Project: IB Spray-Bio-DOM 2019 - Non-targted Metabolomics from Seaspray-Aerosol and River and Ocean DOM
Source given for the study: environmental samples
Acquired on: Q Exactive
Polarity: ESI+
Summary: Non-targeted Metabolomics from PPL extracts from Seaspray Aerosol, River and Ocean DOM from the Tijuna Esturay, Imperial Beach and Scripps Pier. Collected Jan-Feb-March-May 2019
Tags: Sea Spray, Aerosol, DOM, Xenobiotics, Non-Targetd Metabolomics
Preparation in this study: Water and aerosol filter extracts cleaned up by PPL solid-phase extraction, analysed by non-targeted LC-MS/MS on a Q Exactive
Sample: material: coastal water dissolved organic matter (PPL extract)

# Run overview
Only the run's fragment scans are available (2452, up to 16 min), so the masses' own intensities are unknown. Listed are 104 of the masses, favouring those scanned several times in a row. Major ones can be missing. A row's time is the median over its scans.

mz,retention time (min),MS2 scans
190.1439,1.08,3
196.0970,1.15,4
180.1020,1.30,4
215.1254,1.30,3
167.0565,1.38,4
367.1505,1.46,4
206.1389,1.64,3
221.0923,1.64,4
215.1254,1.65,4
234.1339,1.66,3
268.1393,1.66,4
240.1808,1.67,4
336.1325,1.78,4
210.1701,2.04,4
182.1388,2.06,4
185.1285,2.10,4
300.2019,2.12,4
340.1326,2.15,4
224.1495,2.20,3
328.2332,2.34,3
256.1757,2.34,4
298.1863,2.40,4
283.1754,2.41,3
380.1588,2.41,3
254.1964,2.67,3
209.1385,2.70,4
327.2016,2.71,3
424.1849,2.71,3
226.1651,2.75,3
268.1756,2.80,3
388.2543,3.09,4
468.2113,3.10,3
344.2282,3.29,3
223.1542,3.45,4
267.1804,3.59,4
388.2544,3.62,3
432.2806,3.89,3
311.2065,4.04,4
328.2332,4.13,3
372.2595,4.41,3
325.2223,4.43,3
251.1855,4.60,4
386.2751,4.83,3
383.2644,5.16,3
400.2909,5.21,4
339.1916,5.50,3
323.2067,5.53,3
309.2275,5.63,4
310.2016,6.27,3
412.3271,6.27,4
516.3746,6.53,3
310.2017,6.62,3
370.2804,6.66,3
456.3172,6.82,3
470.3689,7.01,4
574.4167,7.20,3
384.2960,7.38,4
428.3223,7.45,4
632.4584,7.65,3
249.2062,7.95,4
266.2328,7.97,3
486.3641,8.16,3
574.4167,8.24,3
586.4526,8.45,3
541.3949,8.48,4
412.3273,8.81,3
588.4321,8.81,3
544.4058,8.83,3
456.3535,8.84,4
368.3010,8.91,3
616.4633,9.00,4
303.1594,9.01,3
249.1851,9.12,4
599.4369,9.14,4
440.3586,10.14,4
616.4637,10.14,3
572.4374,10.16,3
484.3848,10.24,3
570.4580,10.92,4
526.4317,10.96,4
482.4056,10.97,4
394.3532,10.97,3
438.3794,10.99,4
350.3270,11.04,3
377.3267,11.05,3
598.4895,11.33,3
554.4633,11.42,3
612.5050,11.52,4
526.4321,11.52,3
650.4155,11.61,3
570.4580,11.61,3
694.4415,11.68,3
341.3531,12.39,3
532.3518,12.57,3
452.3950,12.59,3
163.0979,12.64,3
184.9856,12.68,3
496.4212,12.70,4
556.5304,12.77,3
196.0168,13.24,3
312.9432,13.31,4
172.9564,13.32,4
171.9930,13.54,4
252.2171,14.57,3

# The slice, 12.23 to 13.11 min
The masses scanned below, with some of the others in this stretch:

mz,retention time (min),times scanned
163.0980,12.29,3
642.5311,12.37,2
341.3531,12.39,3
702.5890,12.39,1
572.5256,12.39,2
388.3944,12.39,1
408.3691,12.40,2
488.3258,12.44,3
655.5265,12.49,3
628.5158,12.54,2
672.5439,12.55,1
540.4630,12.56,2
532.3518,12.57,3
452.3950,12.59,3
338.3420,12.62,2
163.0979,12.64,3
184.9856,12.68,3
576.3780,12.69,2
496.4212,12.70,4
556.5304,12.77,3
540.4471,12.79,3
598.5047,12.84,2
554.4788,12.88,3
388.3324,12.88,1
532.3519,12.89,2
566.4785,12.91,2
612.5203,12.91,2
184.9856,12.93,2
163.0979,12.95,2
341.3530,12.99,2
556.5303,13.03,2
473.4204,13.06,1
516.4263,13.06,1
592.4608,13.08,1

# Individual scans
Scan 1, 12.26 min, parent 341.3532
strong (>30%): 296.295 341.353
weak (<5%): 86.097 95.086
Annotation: [M+H]+ of C21H44N2O; probably N-[3-(dimethylamino)propyl]hexadecanamide, CCCCCCCCCCCCCCCC(=O)NCCCN(C)C or a near isomer. Confidence 0.70.
Annotated peaks:
  341.353 precursor
  296.295 C19H38NO+ (C2H7N lost)

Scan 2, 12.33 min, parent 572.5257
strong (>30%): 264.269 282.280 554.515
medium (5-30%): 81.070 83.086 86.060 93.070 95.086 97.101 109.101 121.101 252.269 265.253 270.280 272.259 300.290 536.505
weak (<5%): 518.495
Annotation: A weak lead: Cer 34:0;O4, C34H69NO5, [M+H]+. Confidence 0.57.
Annotated peaks:
  554.515 C34H68NO4+ (H2O lost)
  536.505 C34H66NO3+ (2 H2O lost)
  518.495 C34H64NO2+ (3 H2O lost)
  300.290 C18H38NO2+
  282.280 C18H36NO+
  272.259 C16H34NO2+
  270.280 C17H36NO+
  265.253 C18H33O+
  264.269 C18H34N+
  252.269 C17H34N+
  121.101 C9H13+
  109.101 C8H13+
  97.101 C7H13+
  95.086 C7H11+
  93.070 C7H9+
  86.060 C4H8NO+
  83.086 C6H11+
  81.070 C6H9+

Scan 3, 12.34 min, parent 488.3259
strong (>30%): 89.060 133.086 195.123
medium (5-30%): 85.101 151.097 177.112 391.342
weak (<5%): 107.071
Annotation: [M+NH4]+ of C22H46O8S; probably CCCCCCCCCCCCCCOCCOCCOCCOCCOS(=O)(=O)O or a near isomer. Confidence 0.73.
Annotated peaks:
  391.342 C22H47O5+ (H3NO3S lost)
  195.123 C8H19O5+
  177.112 C8H17O4+
  151.097 C6H15O4+
  107.071 C4H11O3+
  89.060 C4H9O2+
  85.101 C6H13+

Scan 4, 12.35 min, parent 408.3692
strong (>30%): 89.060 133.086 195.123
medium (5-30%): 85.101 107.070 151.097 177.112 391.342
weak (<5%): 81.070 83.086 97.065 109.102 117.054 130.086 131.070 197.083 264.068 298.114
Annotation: [M+NH4]+ of C22H46O5; a weak lead is 2-[2-[2-(2-tetradecoxyethoxy)ethoxy]ethoxy]ethanol, CCCCCCCCCCCCCCOCCOCCOCCOCCO or something close to it. Confidence 0.51.
Ranked candidates for C22H46O5 [M+NH4]+:
  2-[2-[2-(2-tetradecoxyethoxy)ethoxy]ethoxy]ethanol, CCCCCCCCCCCCCCOCCOCCOCCOCCO, p=0.39
  none of these, p=0.61
Annotated peaks:
  391.342 C22H47O5+ (NH3 lost)
  195.123 C8H19O5+
  151.097 C6H15O4+
  107.070 C4H11O3+
  85.101 C6H13+

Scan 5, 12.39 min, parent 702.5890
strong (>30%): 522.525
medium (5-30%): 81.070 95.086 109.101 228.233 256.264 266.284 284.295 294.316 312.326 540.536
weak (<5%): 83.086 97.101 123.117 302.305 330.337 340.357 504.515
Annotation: Ion formula C40H80NO8+; adduct and structure open. Confidence 1.00.
Annotated peaks:
  540.536 C34H70NO3+
  522.525 C34H68NO2+
  504.515 C34H66NO+
  340.357 C22H46NO+
  312.326 C20H42NO+
  294.316 C20H40N+
  284.295 C18H38NO+
  266.284 C18H36N+
  256.264 C16H34NO+
  228.233 C14H30NO+
  109.101 C8H13+
  95.086 C7H11+
  83.086 C6H11+
  81.070 C6H9+

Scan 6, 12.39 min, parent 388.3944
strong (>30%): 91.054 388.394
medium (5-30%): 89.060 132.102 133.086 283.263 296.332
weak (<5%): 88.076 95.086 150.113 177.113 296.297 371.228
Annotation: Fragments with one fitting formula: 132.102 C6H14NO2+, 91.054 C7H7+, 89.060 C4H9O2+. Possible markers: 91.054 (benzyl or tropylium), 89.060 (polyethylene glycol unit). No formula scored well. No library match.

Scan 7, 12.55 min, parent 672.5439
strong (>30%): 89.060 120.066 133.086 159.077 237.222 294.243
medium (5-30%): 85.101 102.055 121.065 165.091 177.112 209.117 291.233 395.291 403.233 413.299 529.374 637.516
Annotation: Fragments with one fitting formula: 165.091 C10H13O2+, 159.077 C6H11N2O3+, 121.065 C8H9O+, 120.066 C4H10NO3+, 102.055 C4H8NO2+, 89.060 C4H9O2+, 85.101 C6H13+. Possible markers: 89.060 (polyethylene glycol unit). No formula scored well. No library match.

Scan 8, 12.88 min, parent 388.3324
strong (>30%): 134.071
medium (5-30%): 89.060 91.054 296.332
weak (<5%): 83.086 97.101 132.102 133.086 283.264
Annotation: Ranked ion formulas (unconfirmed): C24H42N3O+, score 0.79. If right, neutral C24H41N3O, [M+H]+. Under C24H42N3O+: peaks explained: 134.071 C7H8N3+, 97.101 C7H13+, 91.054 C7H7+. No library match.

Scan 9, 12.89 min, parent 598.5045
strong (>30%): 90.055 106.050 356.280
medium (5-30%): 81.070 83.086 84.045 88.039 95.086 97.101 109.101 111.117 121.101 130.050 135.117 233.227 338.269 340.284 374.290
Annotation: Ion formula C35H68NO6+; adduct and structure open. Confidence 0.94.
Annotated peaks:
  374.290 C20H40NO5+
  356.280 C20H38NO4+
  340.284 C20H38NO3+
  338.269 C20H36NO3+
  233.227 C17H29+
  135.117 C10H15+
  130.050 C5H8NO3+
  121.101 C9H13+
  111.117 C8H15+
  109.101 C8H13+
  106.050 C3H8NO3+
  97.101 C7H13+
  95.086 C7H11+
  90.055 C3H8NO2+
  88.039 C3H6NO2+
  84.045 C4H6NO+
  83.086 C6H11+
  81.070 C6H9+

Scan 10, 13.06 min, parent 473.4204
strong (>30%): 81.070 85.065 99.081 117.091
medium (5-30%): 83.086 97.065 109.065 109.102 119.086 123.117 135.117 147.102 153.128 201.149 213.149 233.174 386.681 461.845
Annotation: C28H57O5+ fits the precursor's mass; [M+H]+ of C28H56O5. Structure not assigned.
Annotated peaks:
  213.149 C12H21O3+
  201.149 C11H21O3+
  153.128 C10H17O+
  147.102 C7H15O3+
  135.117 C10H15+
  123.117 C9H15+
  119.086 C9H11+
  117.091 C6H13O2+
  109.102 C8H13+
  109.065 C7H9O+
  99.081 C6H11O+
  97.065 C6H9O+
  85.065 C5H9O+
  83.086 C6H11+
  81.070 C6H9+

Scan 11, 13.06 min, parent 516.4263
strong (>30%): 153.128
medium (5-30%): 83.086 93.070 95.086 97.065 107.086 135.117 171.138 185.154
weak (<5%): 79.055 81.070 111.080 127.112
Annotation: C29H58NO6+; most likely C29H54O6 as [M+NH4]+. No structure assigned. Confidence 0.99.
Annotated peaks:
  185.154 C11H21O2+
  171.138 C10H19O2+
  153.128 C10H17O+
  135.117 C10H15+
  127.112 C8H15O+
  107.086 C8H11+
  97.065 C6H9O+
  95.086 C7H11+
  93.070 C7H9+
  83.086 C6H11+
  81.070 C6H9+

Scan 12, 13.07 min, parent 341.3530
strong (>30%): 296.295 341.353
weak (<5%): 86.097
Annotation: [M+H]+ of C21H44N2O; probably N-[3-(dimethylamino)propyl]hexadecanamide, CCCCCCCCCCCCCCCC(=O)NCCCN(C)C or a near isomer. Confidence 0.70. Class: Fatty Acyls.
Annotated peaks:
  341.353 precursor
  296.295 C19H38NO+ (C2H7N lost)

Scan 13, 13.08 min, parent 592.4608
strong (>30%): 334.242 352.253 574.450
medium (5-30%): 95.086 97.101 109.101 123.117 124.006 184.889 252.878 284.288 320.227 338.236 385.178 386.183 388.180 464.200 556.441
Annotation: C32H66NO6S+; most likely C32H65NO6S as [M+H]+. No structure assigned. Confidence 0.92.
Ranked candidates for C32H65NO6S [M+H]+:
  CC(C)CCCCCCCCCCCC(O)C(CS(=O)(=O)O)NC(=O)C(O)CCCCCCCCCCC(C)C, p=0.11
  CCCCCCCCCCCCCCC(O)C(CS(=O)(=O)O)NC(=O)C(O)CCCCCCCCCCCCC, p=0.03
  none of these, p=0.86
Annotated peaks:
  574.450 C32H64NO5S+ (H2O lost)
  556.441 C32H62NO4S+ (2 H2O lost)
  352.253 C17H38NO4S+
  338.236 C16H36NO4S+
  334.242 C17H36NO3S+
  124.006 C2H6NO3S+
  123.117 C9H15+
  109.101 C8H13+
  97.101 C7H13+
  95.086 C7H11+

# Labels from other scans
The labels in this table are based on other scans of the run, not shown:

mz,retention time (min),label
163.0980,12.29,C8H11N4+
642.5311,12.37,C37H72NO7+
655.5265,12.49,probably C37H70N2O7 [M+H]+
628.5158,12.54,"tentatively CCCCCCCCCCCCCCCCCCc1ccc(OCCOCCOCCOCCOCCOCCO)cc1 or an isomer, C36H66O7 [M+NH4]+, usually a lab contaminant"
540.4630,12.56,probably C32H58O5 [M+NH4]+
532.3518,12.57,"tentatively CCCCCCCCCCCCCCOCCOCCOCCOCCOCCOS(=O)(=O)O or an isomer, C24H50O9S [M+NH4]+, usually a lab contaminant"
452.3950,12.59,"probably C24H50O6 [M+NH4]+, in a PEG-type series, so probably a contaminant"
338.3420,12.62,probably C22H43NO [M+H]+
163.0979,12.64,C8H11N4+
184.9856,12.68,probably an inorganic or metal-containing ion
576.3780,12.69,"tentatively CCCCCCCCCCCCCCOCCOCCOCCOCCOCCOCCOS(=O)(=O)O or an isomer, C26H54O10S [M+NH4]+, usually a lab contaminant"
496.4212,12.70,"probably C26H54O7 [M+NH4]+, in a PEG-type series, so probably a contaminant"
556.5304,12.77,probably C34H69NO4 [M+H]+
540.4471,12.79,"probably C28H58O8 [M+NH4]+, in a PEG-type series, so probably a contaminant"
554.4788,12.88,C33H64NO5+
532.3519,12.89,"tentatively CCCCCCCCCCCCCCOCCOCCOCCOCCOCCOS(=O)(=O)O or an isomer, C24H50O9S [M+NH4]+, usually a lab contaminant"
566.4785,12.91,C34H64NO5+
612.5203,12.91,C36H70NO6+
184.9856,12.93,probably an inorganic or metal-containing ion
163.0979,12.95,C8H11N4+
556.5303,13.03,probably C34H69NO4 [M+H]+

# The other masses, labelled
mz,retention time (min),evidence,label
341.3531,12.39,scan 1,"likely N-[3-(dimethylamino)propyl]hexadecanamide or an isomer, C21H44N2O [M+H]+, usually a lab contaminant"
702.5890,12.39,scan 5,C40H80NO8+
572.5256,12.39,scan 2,"tentatively Cer 34:0;O4, C34H69NO5 [M+H]+"
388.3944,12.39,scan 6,unlabelled
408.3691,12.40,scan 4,"tentatively 2-[2-[2-(2-tetradecoxyethoxy)ethoxy]ethoxy]ethanol or an isomer, C22H46O5 [M+NH4]+, usually a lab contaminant"
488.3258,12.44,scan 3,"likely CCCCCCCCCCCCCCOCCOCCOCCOCCOS(=O)(=O)O or an isomer, C22H46O8S [M+NH4]+, usually a lab contaminant"
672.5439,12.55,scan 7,unlabelled
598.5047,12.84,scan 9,C35H68NO6+
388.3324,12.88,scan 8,unlabelled
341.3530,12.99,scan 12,"likely N-[3-(dimethylamino)propyl]hexadecanamide or an isomer, C21H44N2O [M+H]+, usually a lab contaminant"
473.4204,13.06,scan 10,probably C28H56O5 [M+H]+
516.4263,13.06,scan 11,probably C29H54O6 [M+NH4]+
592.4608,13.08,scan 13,probably C32H65NO6S [M+H]+